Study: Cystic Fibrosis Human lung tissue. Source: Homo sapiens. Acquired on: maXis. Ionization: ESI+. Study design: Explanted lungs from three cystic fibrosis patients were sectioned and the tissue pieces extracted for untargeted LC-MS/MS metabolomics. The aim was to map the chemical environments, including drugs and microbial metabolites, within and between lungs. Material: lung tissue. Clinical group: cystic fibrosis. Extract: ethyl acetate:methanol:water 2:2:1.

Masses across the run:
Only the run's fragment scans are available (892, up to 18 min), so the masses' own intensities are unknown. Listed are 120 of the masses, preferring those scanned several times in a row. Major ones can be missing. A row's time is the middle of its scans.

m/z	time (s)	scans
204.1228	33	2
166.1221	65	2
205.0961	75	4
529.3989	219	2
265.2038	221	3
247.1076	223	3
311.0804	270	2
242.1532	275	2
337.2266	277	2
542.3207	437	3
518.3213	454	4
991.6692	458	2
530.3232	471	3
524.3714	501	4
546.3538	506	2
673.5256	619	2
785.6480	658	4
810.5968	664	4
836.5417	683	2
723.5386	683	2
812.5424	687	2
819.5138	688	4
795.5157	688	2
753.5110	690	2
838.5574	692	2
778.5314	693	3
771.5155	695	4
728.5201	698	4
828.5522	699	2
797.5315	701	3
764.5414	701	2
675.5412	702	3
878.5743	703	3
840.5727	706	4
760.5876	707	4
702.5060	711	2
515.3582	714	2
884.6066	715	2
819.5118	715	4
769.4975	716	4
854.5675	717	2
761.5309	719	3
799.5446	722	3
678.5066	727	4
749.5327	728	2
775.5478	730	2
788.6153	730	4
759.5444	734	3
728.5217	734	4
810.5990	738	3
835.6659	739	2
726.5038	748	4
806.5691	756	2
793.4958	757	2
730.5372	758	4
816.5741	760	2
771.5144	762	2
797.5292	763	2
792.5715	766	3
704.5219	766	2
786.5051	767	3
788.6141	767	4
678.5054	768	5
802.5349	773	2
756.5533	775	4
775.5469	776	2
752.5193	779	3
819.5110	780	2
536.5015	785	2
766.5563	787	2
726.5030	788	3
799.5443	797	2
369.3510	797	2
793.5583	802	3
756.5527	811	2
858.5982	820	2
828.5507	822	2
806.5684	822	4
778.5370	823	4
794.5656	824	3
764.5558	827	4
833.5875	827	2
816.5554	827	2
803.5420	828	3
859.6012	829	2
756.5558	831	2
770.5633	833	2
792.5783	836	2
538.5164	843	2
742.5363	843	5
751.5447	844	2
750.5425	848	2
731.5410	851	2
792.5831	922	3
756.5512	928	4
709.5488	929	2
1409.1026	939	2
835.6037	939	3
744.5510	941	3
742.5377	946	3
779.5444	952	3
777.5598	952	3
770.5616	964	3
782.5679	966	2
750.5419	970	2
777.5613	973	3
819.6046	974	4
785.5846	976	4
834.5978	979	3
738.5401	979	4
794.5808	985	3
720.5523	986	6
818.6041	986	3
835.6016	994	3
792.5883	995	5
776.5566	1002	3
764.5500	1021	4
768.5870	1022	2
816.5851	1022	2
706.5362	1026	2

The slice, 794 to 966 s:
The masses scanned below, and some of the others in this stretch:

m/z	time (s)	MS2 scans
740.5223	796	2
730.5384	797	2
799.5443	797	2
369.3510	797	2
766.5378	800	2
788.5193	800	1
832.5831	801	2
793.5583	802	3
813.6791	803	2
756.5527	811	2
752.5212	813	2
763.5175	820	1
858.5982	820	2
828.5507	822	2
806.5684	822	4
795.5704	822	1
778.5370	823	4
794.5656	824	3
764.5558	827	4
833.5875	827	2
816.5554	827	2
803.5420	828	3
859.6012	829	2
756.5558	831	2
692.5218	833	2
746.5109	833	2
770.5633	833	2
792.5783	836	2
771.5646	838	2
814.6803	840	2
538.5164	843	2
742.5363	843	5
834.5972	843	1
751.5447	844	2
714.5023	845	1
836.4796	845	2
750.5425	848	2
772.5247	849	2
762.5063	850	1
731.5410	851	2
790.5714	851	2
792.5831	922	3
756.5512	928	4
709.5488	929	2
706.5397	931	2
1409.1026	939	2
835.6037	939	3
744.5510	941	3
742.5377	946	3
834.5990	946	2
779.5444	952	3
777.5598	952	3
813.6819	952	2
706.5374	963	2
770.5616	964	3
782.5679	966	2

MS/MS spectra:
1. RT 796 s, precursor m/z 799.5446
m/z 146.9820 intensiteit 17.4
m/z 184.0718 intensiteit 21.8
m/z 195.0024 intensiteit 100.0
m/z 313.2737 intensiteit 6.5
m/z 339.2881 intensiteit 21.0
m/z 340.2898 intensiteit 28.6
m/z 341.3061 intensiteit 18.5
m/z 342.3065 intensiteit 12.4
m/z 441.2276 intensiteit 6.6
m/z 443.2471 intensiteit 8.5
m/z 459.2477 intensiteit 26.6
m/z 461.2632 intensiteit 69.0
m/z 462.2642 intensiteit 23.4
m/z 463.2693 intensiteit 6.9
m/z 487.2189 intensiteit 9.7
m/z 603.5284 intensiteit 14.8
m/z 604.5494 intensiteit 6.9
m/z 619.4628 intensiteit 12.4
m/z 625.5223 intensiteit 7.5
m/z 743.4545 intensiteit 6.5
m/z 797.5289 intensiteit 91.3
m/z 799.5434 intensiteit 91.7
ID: Ion formula probably C42H81NaO10P+. (p = 0.57)

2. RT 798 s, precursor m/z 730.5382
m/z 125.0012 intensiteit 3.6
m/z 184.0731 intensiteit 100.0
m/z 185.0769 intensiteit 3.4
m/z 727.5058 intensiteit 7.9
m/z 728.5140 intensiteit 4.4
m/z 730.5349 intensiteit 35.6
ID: [M+H]+ of PC 32:2, C40H76NO8P (rule-based lipid annotation). Only the total of carbons and double bonds is known.

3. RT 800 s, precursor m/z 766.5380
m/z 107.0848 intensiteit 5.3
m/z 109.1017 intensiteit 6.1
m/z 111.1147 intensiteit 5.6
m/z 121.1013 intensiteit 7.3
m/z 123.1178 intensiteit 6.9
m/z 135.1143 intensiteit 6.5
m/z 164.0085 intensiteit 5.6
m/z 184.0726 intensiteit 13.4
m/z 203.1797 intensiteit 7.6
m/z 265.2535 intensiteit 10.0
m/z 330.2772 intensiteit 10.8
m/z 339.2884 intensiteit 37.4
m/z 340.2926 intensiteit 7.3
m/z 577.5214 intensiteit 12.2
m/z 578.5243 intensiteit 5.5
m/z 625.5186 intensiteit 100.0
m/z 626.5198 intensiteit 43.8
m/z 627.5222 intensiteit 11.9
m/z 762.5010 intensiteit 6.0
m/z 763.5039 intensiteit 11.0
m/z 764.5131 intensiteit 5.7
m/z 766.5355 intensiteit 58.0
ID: Ion formula C43H77NO8P+; adduct and structure open. (p = 0.99) Likely class: Glycerophospholipids.

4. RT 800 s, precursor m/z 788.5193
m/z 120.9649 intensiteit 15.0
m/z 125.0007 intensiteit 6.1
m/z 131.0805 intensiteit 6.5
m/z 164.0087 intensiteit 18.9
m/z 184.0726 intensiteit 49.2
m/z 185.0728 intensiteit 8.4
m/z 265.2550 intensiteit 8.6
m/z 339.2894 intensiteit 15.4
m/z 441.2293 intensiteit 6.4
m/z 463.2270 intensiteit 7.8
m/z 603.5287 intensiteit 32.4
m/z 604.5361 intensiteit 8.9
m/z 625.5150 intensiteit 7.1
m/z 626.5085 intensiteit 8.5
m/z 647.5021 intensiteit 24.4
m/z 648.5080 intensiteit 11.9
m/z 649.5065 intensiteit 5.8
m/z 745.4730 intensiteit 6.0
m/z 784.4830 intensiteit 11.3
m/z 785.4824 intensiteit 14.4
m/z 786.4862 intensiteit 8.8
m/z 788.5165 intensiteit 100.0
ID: Ion formula probably C43H76NNaO8P+. (p = 0.76) Likely class: Glycerophospholipids.

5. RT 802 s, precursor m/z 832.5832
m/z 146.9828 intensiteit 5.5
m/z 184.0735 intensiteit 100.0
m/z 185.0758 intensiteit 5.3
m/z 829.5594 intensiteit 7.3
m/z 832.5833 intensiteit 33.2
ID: Likely formula C48H82NO8P ([M+H]+, ion C48H83NO8P+). (p = 0.97) Likely class: Glycerophospholipids.

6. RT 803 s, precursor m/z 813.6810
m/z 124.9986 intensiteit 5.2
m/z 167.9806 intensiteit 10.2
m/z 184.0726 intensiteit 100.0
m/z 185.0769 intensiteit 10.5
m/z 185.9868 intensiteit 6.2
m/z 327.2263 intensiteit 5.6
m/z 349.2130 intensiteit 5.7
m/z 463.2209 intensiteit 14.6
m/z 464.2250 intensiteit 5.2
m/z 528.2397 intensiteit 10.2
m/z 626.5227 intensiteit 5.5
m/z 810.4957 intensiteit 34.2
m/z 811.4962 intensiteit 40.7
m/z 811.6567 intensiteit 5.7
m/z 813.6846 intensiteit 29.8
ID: sphingomyelin; SM 42:2;O2; C47H93N2O6P; [M+H]+.

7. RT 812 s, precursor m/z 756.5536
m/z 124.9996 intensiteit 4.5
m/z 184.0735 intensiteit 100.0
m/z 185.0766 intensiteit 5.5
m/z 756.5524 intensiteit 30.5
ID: phosphatidylcholine; PC 34:3; C42H78NO8P; [M+H]+.

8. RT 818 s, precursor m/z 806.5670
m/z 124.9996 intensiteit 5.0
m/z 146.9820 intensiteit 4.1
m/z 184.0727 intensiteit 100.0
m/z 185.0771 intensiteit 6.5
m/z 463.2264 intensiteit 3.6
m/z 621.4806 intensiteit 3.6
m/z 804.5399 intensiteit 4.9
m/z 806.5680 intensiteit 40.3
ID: Likely formula C46H80NO8P ([M+H]+, ion C46H81NO8P+). (p = 0.92) Likely class: Glycerophospholipids.

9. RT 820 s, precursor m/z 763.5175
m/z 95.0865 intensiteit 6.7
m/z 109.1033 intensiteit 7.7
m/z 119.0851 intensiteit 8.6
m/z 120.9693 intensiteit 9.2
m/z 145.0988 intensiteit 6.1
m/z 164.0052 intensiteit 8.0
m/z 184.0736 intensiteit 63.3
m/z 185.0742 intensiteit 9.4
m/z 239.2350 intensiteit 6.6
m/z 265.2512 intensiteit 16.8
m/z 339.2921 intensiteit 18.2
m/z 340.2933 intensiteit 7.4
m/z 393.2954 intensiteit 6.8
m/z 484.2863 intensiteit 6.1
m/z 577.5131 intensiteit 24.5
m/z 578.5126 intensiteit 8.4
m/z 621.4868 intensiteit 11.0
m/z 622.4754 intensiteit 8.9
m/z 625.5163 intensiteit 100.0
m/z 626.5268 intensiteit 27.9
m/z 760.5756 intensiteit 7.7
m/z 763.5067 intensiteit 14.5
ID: Low-mass fragments fit 119.0851 C9H11+, 95.0865 C7H11+.

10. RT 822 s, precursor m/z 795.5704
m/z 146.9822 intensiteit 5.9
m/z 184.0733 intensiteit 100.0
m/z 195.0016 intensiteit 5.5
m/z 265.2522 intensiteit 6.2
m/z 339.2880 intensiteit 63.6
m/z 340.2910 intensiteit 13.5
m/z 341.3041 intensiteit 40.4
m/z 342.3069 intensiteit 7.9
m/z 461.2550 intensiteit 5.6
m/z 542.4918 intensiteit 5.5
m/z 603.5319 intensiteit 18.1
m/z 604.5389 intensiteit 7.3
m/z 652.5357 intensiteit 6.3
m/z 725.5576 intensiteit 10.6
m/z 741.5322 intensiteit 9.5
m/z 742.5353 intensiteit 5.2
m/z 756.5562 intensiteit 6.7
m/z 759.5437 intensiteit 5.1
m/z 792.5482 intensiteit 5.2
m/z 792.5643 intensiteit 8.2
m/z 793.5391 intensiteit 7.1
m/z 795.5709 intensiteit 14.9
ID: Ion formula probably C45H81NO8P+.

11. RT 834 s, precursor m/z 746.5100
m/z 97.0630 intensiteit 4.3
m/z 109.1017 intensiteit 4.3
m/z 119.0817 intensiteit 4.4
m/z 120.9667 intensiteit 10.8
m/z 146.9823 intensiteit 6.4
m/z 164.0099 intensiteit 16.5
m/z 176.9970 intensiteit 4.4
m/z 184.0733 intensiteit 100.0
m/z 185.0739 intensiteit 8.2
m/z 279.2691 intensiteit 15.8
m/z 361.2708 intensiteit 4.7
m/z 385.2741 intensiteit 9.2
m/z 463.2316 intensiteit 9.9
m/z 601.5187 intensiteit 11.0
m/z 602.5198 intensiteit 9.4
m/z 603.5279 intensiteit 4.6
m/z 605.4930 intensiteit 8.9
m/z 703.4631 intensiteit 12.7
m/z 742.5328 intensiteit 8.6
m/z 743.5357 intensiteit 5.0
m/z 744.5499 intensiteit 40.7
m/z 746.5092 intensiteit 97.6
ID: Ion formula C41H74NNaO7P+; adduct and structure open. (p = 0.94) Likely class: Glycerophospholipids. This ion alone may not settle the call.

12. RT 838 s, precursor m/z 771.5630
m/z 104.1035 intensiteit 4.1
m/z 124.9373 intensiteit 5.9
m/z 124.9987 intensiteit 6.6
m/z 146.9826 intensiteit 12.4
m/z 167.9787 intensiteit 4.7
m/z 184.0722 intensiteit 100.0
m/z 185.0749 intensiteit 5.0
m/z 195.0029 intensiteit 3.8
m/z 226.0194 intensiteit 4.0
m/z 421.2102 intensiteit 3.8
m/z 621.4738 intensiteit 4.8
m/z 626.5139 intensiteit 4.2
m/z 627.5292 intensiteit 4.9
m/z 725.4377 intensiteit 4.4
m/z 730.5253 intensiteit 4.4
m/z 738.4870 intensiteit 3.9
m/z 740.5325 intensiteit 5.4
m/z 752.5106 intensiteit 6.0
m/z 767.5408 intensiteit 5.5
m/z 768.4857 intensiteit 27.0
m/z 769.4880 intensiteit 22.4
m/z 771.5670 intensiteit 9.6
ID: Ion formula probably C42H80N2O8P+. This ion alone may not settle the call. (p = 0.76)

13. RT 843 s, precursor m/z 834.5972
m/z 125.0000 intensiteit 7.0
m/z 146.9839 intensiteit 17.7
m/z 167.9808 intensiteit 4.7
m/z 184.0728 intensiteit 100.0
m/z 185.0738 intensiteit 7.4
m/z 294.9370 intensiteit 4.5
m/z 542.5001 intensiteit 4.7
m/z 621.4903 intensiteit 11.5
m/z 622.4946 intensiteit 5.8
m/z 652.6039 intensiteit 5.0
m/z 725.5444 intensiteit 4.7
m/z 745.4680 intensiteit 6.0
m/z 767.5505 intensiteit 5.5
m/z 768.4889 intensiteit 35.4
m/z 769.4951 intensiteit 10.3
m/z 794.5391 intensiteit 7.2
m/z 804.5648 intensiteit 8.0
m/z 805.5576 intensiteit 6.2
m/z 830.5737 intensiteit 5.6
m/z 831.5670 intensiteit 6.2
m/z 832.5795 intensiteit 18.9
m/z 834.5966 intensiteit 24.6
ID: Likely formula C48H84NO8P ([M+H]+, ion C48H85NO8P+). (p = 0.98)

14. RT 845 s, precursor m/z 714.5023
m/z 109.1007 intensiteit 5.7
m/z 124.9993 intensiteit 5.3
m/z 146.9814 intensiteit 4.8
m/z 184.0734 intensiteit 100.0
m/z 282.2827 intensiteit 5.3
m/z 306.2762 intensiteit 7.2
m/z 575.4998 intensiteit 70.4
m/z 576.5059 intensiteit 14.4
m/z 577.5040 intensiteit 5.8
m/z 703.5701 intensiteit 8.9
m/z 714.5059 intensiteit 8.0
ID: Ion formula C37H74NNaO8P+; adduct and structure open. (p = 0.92) Likely class: Glycerophospholipids. This ion alone may not settle the call.

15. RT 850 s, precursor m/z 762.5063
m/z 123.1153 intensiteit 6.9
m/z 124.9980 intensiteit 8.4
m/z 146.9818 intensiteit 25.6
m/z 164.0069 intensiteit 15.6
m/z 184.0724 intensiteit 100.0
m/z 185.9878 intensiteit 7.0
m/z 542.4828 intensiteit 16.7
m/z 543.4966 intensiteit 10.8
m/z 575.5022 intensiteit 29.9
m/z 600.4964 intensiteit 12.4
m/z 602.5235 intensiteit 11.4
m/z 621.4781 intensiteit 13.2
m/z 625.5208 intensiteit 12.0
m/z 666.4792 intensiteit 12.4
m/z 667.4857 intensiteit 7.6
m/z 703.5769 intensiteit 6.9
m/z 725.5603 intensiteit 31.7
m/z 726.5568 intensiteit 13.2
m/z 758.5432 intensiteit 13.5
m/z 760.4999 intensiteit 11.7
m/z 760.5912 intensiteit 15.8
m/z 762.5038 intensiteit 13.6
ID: Likely the lipid PE 38:7 (C43H72NO8P, [M+H]+). (p = 0.76)

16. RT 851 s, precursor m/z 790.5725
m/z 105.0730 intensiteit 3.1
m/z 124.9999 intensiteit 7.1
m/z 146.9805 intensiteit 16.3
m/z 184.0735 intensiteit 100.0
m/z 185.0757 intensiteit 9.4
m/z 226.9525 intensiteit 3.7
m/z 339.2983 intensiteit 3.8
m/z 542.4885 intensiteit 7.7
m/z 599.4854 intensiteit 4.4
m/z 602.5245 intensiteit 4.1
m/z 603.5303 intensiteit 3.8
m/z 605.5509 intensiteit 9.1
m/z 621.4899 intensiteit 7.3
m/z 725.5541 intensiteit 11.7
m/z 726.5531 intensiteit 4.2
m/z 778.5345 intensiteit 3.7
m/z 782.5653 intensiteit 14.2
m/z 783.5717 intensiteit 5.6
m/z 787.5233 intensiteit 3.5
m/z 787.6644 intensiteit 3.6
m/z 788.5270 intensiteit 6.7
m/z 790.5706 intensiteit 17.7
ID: Likely the lipid PC O-38:7 (C46H80NO7P, [M+H]+). (p = 0.76)

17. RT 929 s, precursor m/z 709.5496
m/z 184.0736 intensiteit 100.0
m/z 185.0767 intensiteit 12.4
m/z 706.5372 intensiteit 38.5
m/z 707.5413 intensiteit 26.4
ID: Ion formula probably C37H78N2O8P+. This ion alone may not settle the call. (p = 0.55)

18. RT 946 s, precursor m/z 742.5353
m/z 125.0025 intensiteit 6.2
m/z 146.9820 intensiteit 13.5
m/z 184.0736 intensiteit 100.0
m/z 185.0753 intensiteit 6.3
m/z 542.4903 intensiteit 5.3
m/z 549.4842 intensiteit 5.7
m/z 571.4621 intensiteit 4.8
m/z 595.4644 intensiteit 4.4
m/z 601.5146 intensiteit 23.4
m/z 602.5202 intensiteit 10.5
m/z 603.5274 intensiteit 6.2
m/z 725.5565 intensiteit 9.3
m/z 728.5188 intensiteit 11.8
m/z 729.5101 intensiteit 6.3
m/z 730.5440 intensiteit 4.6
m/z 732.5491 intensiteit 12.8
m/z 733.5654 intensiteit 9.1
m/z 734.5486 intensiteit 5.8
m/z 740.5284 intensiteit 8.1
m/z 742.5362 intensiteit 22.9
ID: Ion formula C41H77NO8P+; adduct and structure open. (p = 0.94)

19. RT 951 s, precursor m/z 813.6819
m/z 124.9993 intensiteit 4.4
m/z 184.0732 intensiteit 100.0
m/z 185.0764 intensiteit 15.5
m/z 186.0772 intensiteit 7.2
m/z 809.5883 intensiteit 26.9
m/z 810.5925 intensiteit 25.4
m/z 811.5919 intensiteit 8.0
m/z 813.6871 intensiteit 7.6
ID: Fragments are those of a sphingomyelin. Mass fits SM 42:2;O2, C47H93N2O6P, as [M+H]+. Sum composition; the individual chains are not resolved.

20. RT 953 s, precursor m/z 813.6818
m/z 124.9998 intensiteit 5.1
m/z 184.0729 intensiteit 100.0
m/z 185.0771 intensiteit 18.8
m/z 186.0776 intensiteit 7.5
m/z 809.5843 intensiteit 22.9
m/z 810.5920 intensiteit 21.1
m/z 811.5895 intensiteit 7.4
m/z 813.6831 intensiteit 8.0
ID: Likely formula C47H93N2O6P ([M+H]+, ion C47H94N2O6P+). (p = 0.92) Likely class: Sphingolipids.

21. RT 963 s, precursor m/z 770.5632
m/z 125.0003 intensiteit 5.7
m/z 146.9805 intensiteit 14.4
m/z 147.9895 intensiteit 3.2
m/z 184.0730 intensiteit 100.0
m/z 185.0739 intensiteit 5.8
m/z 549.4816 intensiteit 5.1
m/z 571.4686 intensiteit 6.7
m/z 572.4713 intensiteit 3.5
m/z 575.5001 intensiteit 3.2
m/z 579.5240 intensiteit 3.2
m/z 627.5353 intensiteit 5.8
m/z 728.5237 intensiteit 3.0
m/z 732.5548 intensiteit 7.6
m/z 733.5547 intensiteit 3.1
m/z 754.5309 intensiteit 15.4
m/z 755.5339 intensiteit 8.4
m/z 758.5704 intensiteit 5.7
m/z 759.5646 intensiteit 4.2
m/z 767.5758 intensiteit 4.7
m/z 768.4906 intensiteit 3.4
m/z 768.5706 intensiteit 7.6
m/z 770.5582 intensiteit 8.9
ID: Ion formula probably C43H81NO8P+.

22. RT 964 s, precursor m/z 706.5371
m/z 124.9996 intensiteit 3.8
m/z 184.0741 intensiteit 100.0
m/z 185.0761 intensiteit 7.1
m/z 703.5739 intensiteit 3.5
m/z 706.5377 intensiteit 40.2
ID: Lipid: PC 30:0 (C38H76NO8P, [M+H]+).

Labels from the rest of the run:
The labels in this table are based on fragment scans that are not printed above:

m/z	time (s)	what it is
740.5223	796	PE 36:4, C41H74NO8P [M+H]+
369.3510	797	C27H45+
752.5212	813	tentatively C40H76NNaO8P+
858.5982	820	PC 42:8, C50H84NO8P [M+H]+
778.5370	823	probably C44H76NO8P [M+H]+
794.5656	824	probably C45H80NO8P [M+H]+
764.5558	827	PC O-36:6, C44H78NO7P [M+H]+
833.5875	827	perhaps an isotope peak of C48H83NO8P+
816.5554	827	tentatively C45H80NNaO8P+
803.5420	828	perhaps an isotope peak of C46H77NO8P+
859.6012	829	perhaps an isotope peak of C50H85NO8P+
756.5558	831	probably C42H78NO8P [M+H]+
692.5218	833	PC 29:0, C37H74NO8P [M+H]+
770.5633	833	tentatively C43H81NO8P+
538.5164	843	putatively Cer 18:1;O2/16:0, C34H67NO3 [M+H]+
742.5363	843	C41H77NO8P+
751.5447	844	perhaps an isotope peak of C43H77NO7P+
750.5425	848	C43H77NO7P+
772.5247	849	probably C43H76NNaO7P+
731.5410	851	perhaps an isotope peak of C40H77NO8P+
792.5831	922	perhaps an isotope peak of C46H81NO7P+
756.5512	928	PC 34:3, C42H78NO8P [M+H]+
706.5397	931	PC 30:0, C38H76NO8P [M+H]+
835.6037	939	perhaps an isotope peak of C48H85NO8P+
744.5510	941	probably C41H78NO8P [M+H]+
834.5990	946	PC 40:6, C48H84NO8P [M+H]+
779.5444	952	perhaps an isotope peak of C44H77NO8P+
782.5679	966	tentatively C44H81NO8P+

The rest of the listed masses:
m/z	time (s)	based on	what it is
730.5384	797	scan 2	PC 32:2, C40H76NO8P [M+H]+
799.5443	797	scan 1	tentatively C42H81NaO10P+
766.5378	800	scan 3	C43H77NO8P+
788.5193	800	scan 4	tentatively C43H76NNaO8P+
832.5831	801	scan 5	probably C48H82NO8P [M+H]+
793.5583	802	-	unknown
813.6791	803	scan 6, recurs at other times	SM 42:2;O2, C47H93N2O6P [M+H]+ (perhaps background, or a peak's tail)
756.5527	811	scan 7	PC 34:3, C42H78NO8P [M+H]+
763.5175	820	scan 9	unknown
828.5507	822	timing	probably [M+Na]+ of the molecule that gives 806.5684 (C46H80NO8P)
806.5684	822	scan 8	probably C46H80NO8P [M+H]+
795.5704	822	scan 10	perhaps an isotope peak of C45H81NO8P+
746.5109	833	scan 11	probably C41H74NNaO7P+
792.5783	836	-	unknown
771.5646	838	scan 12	tentatively C42H80N2O8P+
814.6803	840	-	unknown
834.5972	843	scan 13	probably C48H84NO8P [M+H]+
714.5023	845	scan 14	probably C37H74NNaO8P+
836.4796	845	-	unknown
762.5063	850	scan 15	likely PE 38:7, C43H72NO8P [M+H]+
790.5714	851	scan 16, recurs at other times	likely PC O-38:7, C46H80NO7P [M+H]+ (perhaps background, or a peak's tail)
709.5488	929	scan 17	tentatively C37H78N2O8P+
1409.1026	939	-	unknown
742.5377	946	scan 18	C41H77NO8P+
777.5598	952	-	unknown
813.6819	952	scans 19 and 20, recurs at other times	SM 42:2;O2, C47H93N2O6P [M+H]+ (perhaps background, or a peak's tail)
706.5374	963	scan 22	PC 30:0, C38H76NO8P [M+H]+
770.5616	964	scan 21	tentatively C43H81NO8P+

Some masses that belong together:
- At 822 s, 2 masses probably come from one molecule, C46H80NO8P: 806.5684 [M+H]+ and 828.5507 [M+Na]+.